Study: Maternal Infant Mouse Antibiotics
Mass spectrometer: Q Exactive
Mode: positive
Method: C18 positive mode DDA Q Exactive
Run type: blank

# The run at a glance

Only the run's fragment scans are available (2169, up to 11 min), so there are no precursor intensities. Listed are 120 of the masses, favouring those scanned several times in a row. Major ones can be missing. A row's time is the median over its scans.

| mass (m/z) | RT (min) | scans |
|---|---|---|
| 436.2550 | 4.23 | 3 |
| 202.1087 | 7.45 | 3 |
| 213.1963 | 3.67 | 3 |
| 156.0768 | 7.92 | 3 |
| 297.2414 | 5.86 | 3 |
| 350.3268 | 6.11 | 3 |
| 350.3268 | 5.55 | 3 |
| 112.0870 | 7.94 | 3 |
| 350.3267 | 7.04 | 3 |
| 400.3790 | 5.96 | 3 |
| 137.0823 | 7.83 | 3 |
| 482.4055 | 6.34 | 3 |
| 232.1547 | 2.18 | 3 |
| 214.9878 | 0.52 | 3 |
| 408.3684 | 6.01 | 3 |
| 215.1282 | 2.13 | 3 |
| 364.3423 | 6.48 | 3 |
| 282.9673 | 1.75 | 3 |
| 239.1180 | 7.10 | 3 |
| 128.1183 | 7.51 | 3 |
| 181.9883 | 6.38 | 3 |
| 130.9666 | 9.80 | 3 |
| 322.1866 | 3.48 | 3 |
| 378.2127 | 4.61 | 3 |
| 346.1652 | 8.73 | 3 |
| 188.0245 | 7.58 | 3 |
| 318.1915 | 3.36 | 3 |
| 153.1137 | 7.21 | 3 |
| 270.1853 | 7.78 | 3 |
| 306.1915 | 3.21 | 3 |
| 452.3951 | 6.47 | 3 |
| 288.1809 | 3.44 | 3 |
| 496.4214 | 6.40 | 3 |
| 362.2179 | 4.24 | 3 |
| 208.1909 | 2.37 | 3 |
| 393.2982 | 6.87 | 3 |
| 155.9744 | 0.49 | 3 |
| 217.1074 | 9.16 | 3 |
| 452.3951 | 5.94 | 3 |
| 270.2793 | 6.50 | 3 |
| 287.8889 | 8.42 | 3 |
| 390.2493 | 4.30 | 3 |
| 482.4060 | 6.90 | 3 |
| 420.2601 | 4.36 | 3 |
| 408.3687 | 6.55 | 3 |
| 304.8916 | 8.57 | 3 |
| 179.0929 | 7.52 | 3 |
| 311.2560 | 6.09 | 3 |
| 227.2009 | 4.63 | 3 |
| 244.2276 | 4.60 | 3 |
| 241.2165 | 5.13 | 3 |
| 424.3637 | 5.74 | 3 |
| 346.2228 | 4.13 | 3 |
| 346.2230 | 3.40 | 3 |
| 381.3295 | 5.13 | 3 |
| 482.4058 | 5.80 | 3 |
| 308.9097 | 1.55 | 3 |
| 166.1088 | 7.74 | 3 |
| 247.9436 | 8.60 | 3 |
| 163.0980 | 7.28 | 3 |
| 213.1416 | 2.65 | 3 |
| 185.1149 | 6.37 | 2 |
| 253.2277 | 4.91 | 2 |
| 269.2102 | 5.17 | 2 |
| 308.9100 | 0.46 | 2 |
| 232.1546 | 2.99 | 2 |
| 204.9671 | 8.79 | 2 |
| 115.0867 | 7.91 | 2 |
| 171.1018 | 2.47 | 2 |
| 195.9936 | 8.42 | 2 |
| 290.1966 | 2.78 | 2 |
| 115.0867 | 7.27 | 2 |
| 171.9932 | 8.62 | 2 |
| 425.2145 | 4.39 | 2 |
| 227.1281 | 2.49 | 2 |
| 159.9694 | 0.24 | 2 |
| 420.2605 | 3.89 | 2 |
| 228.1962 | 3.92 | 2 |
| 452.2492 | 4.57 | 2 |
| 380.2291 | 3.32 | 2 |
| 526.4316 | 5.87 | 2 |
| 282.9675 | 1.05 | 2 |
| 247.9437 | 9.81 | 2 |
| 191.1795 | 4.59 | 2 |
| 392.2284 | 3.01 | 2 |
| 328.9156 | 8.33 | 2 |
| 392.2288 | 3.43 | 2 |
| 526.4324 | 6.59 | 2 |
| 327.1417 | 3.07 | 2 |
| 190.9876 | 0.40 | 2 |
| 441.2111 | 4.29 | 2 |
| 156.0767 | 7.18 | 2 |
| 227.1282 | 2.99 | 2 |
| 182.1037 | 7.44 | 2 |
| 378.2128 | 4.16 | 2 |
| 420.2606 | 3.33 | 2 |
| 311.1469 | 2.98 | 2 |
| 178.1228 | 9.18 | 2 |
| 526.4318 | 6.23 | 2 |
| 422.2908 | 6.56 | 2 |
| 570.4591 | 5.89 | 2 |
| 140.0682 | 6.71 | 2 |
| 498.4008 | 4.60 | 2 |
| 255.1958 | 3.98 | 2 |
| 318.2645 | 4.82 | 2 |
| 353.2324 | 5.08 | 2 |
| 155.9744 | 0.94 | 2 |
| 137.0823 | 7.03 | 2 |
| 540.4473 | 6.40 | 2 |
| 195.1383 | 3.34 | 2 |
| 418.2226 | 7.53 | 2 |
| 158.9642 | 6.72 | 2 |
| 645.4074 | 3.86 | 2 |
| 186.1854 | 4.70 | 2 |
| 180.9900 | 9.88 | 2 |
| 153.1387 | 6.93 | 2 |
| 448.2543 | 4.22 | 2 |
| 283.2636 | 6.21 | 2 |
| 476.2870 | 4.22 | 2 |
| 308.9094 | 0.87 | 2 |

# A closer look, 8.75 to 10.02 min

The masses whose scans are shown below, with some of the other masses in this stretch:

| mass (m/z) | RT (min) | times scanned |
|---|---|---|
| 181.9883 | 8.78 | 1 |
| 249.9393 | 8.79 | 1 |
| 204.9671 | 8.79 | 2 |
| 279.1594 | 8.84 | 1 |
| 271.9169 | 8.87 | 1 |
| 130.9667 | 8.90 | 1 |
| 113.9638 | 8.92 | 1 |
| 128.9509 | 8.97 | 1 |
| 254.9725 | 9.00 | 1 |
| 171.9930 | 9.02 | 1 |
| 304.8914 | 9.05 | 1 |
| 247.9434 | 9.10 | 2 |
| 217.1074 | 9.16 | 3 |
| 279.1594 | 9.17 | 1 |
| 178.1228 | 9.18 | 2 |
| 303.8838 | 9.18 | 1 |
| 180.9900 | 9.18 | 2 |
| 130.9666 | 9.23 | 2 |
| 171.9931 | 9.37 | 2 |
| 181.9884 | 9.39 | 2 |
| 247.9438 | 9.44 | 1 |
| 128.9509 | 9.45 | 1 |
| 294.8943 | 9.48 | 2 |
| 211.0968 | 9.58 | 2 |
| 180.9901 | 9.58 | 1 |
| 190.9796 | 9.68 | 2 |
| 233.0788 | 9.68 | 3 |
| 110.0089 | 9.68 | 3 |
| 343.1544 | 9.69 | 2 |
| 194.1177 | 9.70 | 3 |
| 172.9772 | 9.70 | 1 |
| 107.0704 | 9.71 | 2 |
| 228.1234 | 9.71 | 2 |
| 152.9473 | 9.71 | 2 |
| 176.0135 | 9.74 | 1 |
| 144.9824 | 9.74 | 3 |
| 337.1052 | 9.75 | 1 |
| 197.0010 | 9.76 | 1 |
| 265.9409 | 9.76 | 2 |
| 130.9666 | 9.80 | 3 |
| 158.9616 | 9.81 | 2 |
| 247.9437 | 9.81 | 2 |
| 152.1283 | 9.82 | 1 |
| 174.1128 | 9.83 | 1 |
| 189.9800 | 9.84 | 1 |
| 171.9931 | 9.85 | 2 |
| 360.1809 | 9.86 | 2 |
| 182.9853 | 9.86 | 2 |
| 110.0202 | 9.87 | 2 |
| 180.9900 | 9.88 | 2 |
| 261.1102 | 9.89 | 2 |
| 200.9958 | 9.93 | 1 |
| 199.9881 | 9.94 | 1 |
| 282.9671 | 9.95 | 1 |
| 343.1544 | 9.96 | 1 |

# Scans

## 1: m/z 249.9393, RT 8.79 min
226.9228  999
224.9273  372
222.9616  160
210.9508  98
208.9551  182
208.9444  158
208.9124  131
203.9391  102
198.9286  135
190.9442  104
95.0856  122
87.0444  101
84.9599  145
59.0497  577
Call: Reads as inorganic or metal-containing ion.

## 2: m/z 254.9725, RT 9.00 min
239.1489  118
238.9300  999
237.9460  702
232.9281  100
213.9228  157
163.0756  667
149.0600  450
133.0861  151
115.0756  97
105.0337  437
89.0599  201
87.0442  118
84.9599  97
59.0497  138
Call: Losses from the precursor: NH3 to 237.9460.

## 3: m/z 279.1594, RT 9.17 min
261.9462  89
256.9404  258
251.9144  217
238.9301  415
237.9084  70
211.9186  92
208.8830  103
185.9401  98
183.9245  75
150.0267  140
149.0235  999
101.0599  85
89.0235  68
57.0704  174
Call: Likely formula C16H22O4 ([M+H]+, ion C16H23O4+). Class: Benzene and substituted derivatives.
Annotated peaks:
- m/z 149.0235 C8H5O3+
- m/z 101.0599 C5H9O2+
- m/z 89.0235 C3H5O3+
- m/z 57.0704 C4H9+

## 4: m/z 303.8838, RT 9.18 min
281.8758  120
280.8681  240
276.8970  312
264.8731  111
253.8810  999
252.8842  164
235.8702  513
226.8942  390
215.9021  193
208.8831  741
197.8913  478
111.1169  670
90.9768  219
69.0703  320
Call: Reads as inorganic or metal-containing ion.

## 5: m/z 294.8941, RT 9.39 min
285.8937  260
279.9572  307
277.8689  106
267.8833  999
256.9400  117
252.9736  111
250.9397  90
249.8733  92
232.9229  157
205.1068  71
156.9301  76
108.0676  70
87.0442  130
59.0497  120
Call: Reads as inorganic or metal-containing ion.

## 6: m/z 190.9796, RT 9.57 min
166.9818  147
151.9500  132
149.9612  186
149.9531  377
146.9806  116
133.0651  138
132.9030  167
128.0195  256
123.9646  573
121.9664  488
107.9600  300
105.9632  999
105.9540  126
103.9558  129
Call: Reads as inorganic or metal-containing ion.

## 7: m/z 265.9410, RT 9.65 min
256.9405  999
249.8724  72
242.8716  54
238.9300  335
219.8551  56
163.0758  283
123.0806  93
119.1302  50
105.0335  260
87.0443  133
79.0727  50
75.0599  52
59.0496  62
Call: Losses from the precursor: HCN to 238.9300. Low-mass fragments fit 59.0496 C3H7O+.

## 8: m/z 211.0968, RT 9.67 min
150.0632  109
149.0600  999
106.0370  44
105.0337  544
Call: [M+H]+ of C11H14O4; a weak lead is 2-(2-Hydroxyethoxy)ethyl benzoate, O=C(OCCOCCO)c1ccccc1 or something close to it. Class: Benzene and substituted derivatives.
Ranked candidates for C11H14O4 [M+H]+:
- 2-(2-Hydroxyethoxy)ethyl benzoate, O=C(OCCOCCO)c1ccccc1 (44%)
- other (56%)
Annotated peaks:
- m/z 149.0600 C9H9O2+ (C2H6O2 lost)
- m/z 105.0337 C7H5O+

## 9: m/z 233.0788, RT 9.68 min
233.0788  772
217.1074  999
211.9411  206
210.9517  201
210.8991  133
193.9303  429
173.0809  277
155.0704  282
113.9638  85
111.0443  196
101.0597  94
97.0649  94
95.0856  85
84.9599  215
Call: Ion formula C11H14NaO4+; adduct and structure open. This ion alone may not settle the call. Some main peaks are unassigned, so the spectrum may be mixed.

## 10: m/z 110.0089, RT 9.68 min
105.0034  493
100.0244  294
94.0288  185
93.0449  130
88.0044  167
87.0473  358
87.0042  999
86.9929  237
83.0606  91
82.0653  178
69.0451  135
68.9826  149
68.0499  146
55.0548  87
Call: Probably not a sample metabolite as such: magnesium adduct ion, MgC3H4NO2+. This scan alone may not settle the call.

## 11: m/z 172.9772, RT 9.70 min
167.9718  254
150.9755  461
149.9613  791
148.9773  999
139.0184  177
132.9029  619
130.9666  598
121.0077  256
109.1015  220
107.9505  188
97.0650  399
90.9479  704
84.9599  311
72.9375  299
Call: Reads as inorganic or metal-containing ion.

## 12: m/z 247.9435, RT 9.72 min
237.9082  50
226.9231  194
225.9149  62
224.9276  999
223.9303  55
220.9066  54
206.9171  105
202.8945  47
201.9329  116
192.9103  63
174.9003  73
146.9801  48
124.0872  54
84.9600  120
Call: Reads as inorganic or metal-containing ion.

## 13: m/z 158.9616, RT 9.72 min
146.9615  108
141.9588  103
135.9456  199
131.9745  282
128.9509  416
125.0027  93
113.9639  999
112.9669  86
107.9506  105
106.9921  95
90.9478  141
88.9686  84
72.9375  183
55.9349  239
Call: Reads as salt cluster ion.

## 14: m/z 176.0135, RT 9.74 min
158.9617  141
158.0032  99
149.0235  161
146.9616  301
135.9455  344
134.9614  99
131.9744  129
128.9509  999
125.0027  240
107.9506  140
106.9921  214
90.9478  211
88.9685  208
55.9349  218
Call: Reads as inorganic or metal-containing ion.

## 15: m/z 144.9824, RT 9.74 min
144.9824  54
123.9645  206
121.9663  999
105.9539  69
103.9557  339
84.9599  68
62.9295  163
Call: Reads as inorganic or metal-containing ion.

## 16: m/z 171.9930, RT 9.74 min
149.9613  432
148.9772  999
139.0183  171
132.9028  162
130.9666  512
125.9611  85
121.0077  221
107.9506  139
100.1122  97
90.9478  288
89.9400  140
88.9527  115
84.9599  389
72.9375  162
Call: Reads as inorganic or metal-containing ion.

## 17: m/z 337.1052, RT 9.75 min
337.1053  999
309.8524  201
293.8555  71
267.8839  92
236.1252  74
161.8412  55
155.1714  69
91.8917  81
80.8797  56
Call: Ion formula C18H18NaO5+; adduct and structure open. This ion alone may not settle the call.

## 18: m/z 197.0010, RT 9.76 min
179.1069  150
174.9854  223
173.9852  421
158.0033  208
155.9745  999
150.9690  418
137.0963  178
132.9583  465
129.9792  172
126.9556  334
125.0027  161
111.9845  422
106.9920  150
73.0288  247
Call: Reads as inorganic or metal-containing ion.

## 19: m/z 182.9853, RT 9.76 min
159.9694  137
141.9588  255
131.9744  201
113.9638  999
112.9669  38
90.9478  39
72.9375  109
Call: Reads as inorganic or metal-containing ion.

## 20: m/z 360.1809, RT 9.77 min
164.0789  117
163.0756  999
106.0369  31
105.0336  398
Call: [M+NH4]+ of C20H22O5; best candidate, uncertain: Di(propylene glycol) dibenzoate, CC(COCC(C)OC(=O)c1ccccc1)OC(=O)c1ccccc1. Class: Benzene and substituted derivatives.
Ranked candidates for C20H22O5 [M+NH4]+:
- Di(propylene glycol) dibenzoate, CC(COCC(C)OC(=O)c1ccccc1)OC(=O)c1ccccc1 (63%)
- 2-(2-benzoyloxypropoxy)propyl benzoate, CC(COC(=O)c1ccccc1)OCC(C)OC(=O)c1ccccc1 (14%)
- 2-(1-benzoyloxypropan-2-yloxy)propyl benzoate, CC(COC(=O)c1ccccc1)OC(C)COC(=O)c1ccccc1 (6%)
- 3-(3-benzoyloxypropoxy)propyl benzoate, O=C(OCCCOCCCOC(=O)c1ccccc1)c1ccccc1 (4%)
- other (13%)
Annotated peaks:
- m/z 163.0756 C10H11O2+
- m/z 105.0336 C7H5O+

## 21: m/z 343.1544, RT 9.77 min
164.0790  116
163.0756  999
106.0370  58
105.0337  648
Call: [M+H]+ of C20H22O5; best candidate, uncertain: Di(propylene glycol) dibenzoate, CC(COCC(C)OC(=O)c1ccccc1)OC(=O)c1ccccc1. Class: Benzene and substituted derivatives.
Ranked candidates for C20H22O5 [M+H]+:
- Di(propylene glycol) dibenzoate, CC(COCC(C)OC(=O)c1ccccc1)OC(=O)c1ccccc1 (61%)
- 2-(2-benzoyloxypropoxy)propyl benzoate, CC(COC(=O)c1ccccc1)OCC(C)OC(=O)c1ccccc1 (11%)
- 3-(3-benzoyloxypropoxy)propyl benzoate, O=C(OCCCOCCCOC(=O)c1ccccc1)c1ccccc1 (10%)
- 2-(1-benzoyloxypropan-2-yloxy)propyl benzoate, CC(COC(=O)c1ccccc1)OC(C)COC(=O)c1ccccc1 (9%)
- other (9%)
Annotated peaks:
- m/z 163.0756 C10H11O2+
- m/z 105.0337 C7H5O+

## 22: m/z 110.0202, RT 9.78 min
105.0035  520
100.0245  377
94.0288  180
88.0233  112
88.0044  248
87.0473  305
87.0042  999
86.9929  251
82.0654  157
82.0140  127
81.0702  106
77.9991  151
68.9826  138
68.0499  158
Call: Reads as inorganic or metal-containing ion.

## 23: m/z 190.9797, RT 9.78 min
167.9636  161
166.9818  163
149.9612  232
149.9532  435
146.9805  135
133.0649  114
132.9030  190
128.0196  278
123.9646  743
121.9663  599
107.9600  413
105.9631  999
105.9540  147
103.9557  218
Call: Reads as inorganic or metal-containing ion.

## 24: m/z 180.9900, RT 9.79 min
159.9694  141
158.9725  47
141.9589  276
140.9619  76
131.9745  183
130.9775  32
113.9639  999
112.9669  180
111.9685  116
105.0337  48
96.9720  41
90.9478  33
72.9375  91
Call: Reads as inorganic or metal-containing ion.

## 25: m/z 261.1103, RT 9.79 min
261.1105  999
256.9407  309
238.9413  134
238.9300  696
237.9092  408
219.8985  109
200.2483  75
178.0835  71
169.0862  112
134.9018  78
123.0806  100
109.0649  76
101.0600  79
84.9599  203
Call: Best ion formula, uncertain: C13H18NaO4+. This ion alone may not settle the call. Some main peaks are unassigned, so the spectrum may be mixed.

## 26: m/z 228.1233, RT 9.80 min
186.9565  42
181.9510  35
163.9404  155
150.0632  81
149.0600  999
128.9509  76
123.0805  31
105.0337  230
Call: [M+NH4]+ of C11H14O4; a weak lead is 2-(2-Hydroxyethoxy)ethyl benzoate, O=C(OCCOCCO)c1ccccc1 or something close to it. Class: Benzene and substituted derivatives.
Ranked candidates for C11H14O4 [M+NH4]+:
- 2-(2-Hydroxyethoxy)ethyl benzoate, O=C(OCCOCCO)c1ccccc1 (46%)
- other (54%)
Annotated peaks:
- m/z 149.0600 C9H9O2+
- m/z 105.0337 C7H5O+

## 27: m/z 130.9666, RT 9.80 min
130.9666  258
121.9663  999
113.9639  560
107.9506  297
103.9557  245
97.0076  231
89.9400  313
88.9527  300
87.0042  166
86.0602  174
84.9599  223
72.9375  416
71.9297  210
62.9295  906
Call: Probably not a sample metabolite as such: iron adduct ion, FeC2H5NO2+.

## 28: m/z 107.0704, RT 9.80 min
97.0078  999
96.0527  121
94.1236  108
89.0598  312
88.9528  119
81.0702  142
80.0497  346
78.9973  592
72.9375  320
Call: Likely formula C4H10O3 ([M+H]+, ion C4H11O3+). Some main peaks are unassigned, so the spectrum may be mixed.

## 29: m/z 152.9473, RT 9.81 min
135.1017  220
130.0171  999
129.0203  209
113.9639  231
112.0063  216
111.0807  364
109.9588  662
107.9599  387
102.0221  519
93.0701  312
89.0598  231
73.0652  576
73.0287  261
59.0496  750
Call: Not annotated.

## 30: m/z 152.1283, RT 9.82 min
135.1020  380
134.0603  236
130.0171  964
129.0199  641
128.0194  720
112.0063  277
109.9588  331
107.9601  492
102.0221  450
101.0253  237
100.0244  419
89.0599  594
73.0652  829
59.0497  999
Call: Likely formula C6H14O3 ([M+NH4]+, ion C6H18NO3+). Some main peaks are unassigned, so the spectrum may be mixed.

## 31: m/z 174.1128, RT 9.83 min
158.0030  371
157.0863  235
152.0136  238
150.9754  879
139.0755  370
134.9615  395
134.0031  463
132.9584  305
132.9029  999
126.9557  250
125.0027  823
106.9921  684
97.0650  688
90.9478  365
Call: Likely formula C8H12O3 ([M+NH4]+, ion C8H16NO3+). Some main peaks are unassigned, so the spectrum may be mixed.

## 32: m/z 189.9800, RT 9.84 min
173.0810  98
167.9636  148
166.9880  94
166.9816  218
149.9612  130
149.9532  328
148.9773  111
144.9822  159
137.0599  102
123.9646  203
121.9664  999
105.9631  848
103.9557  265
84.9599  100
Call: Reads as inorganic or metal-containing ion.

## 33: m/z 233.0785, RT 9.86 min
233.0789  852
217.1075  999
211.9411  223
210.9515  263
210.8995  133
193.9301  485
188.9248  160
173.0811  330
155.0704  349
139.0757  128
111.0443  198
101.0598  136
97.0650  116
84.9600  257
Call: Ion formula C11H14NaO4+; adduct and structure open. This ion alone may not settle the call. Some main peaks are unassigned, so the spectrum may be mixed.

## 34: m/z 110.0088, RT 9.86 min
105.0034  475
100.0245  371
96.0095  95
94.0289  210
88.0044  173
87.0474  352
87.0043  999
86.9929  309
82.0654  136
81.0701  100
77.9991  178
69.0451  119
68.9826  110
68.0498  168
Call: Probably not a sample metabolite as such: magnesium adduct ion, MgC3H4NO2+. This scan alone may not settle the call.

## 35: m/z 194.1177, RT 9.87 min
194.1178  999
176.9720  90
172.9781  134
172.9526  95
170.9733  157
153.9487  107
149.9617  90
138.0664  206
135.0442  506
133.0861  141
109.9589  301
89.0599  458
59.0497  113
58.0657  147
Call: Best ion formula, uncertain: C11H16NO2+.

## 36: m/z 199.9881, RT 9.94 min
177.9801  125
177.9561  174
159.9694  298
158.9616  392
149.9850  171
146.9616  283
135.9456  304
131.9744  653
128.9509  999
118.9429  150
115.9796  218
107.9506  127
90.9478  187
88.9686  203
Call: Reads as inorganic or metal-containing ion.

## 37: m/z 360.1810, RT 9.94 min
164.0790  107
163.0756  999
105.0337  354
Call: [M+NH4]+ of C20H22O5; best candidate, uncertain: Di(propylene glycol) dibenzoate, CC(COCC(C)OC(=O)c1ccccc1)OC(=O)c1ccccc1. Class: Benzene and substituted derivatives.
Ranked candidates for C20H22O5 [M+NH4]+:
- Di(propylene glycol) dibenzoate, CC(COCC(C)OC(=O)c1ccccc1)OC(=O)c1ccccc1 (63%)
- 2-(2-benzoyloxypropoxy)propyl benzoate, CC(COC(=O)c1ccccc1)OCC(C)OC(=O)c1ccccc1 (14%)
- 2-(1-benzoyloxypropan-2-yloxy)propyl benzoate, CC(COC(=O)c1ccccc1)OC(C)COC(=O)c1ccccc1 (6%)
- 3-(3-benzoyloxypropoxy)propyl benzoate, O=C(OCCCOCCCOC(=O)c1ccccc1)c1ccccc1 (4%)
- other (13%)
Annotated peaks:
- m/z 163.0756 C10H11O2+
- m/z 105.0337 C7H5O+

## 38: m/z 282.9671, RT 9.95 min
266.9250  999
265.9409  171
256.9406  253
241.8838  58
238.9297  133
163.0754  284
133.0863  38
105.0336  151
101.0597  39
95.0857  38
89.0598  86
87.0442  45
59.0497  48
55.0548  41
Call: Losses from the precursor: NH3 to 265.9409.

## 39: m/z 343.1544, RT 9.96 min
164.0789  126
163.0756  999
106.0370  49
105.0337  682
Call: [M+H]+ of C20H22O5; best candidate, uncertain: Di(propylene glycol) dibenzoate, CC(COCC(C)OC(=O)c1ccccc1)OC(=O)c1ccccc1. Class: Benzene and substituted derivatives.
Ranked candidates for C20H22O5 [M+H]+:
- Di(propylene glycol) dibenzoate, CC(COCC(C)OC(=O)c1ccccc1)OC(=O)c1ccccc1 (61%)
- 2-(2-benzoyloxypropoxy)propyl benzoate, CC(COC(=O)c1ccccc1)OCC(C)OC(=O)c1ccccc1 (11%)
- 3-(3-benzoyloxypropoxy)propyl benzoate, O=C(OCCCOCCCOC(=O)c1ccccc1)c1ccccc1 (10%)
- 2-(1-benzoyloxypropan-2-yloxy)propyl benzoate, CC(COC(=O)c1ccccc1)OC(C)COC(=O)c1ccccc1 (9%)
- other (9%)
Annotated peaks:
- m/z 163.0756 C10H11O2+
- m/z 105.0337 C7H5O+

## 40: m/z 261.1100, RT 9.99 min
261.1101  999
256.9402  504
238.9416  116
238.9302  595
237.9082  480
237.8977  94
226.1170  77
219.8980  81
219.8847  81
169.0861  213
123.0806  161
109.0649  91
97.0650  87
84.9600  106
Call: Best ion formula, uncertain: C13H18NaO4+. This ion alone may not settle the call. Some main peaks are unassigned, so the spectrum may be mixed.

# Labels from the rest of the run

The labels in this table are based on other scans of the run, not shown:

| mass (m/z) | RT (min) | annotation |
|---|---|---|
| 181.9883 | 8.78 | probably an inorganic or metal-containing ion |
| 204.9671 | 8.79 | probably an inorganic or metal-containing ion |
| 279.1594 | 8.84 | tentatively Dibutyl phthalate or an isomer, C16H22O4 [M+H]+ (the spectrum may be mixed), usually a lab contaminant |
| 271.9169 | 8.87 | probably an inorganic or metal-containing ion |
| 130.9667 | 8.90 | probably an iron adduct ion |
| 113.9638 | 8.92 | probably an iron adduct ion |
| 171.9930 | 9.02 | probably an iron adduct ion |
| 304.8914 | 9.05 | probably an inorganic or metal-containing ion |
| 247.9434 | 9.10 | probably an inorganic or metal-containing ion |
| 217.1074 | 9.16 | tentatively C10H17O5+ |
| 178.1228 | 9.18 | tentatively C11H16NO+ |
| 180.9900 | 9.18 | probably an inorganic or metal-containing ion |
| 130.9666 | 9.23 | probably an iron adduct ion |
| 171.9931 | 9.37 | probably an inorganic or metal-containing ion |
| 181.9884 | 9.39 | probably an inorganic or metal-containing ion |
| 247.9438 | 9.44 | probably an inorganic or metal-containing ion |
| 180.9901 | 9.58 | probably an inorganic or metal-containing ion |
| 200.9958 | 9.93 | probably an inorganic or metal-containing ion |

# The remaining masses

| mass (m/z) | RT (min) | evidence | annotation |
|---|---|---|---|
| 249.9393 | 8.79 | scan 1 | probably an inorganic or metal-containing ion |
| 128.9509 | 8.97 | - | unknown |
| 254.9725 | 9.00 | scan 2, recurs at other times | unknown (perhaps background, or a peak's tail) |
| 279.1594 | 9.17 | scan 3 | probably C16H22O4 [M+H]+ |
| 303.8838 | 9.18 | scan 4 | probably an inorganic or metal-containing ion |
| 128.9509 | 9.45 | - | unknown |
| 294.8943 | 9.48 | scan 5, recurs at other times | probably an inorganic or metal-containing ion (perhaps background, or a peak's tail) |
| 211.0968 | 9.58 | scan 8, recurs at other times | tentatively 2-(2-Hydroxyethoxy)ethyl benzoate or an isomer, C11H14O4 [M+H]+, usually a lab contaminant (perhaps background, or a peak's tail) |
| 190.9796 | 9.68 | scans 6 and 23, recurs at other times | probably an inorganic or metal-containing ion (perhaps background, or a peak's tail) |
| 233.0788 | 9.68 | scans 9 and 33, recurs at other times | probably C11H14NaO4+ (the spectrum may be mixed) (perhaps background, or a peak's tail) |
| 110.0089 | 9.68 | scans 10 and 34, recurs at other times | probably a magnesium adduct ion (perhaps background, or a peak's tail) |
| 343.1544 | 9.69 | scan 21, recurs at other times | tentatively Di(propylene glycol) dibenzoate, C20H22O5 [M+H]+, usually a lab contaminant (perhaps background, or a peak's tail) |
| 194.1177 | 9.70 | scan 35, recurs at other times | tentatively C11H16NO2+ (perhaps background, or a peak's tail) |
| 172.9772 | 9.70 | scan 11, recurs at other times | probably an inorganic or metal-containing ion (perhaps background, or a peak's tail) |
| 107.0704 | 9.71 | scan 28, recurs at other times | probably C4H10O3 [M+H]+ (the spectrum may be mixed) (perhaps background, or a peak's tail) |
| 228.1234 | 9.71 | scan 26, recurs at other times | tentatively 2-(2-Hydroxyethoxy)ethyl benzoate or an isomer, C11H14O4 [M+NH4]+, usually a lab contaminant (perhaps background, or a peak's tail) |
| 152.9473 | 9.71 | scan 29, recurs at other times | unknown (perhaps background, or a peak's tail) |
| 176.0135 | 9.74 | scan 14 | probably an inorganic or metal-containing ion |
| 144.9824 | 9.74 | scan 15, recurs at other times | probably an inorganic or metal-containing ion (perhaps background, or a peak's tail) |
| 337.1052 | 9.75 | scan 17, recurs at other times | probably C18H18NaO5+ (perhaps background, or a peak's tail) |
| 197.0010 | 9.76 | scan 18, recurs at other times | probably an inorganic or metal-containing ion (perhaps background, or a peak's tail) |
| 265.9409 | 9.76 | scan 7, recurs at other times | unknown (perhaps background, or a peak's tail) |
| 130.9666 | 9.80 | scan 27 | probably an iron adduct ion |
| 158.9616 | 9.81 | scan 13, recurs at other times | probably a salt cluster ion (perhaps background, or a peak's tail) |
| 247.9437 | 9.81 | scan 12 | probably an inorganic or metal-containing ion |
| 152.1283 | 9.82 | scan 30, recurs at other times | probably C6H14O3 [M+NH4]+ (the spectrum may be mixed) (perhaps background, or a peak's tail) |
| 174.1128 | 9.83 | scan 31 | probably C8H12O3 [M+NH4]+ (the spectrum may be mixed) |
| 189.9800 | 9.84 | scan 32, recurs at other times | probably an inorganic or metal-containing ion (perhaps background, or a peak's tail) |
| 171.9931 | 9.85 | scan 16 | probably an inorganic or metal-containing ion |
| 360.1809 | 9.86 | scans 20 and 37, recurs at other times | tentatively Di(propylene glycol) dibenzoate, C20H22O5 [M+NH4]+, usually a lab contaminant (perhaps background, or a peak's tail) |
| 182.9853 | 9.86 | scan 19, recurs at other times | probably an inorganic or metal-containing ion (perhaps background, or a peak's tail) |
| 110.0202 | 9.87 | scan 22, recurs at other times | probably an inorganic or metal-containing ion (perhaps background, or a peak's tail) |
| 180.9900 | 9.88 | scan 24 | probably an inorganic or metal-containing ion |
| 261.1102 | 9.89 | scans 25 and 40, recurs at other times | tentatively C13H18NaO4+ (the spectrum may be mixed) (perhaps background, or a peak's tail) |
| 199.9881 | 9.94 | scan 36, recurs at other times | probably an inorganic or metal-containing ion (perhaps background, or a peak's tail) |
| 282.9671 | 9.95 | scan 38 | unknown |
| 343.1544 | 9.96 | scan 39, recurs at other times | tentatively Di(propylene glycol) dibenzoate, C20H22O5 [M+H]+, usually a lab contaminant (perhaps background, or a peak's tail) |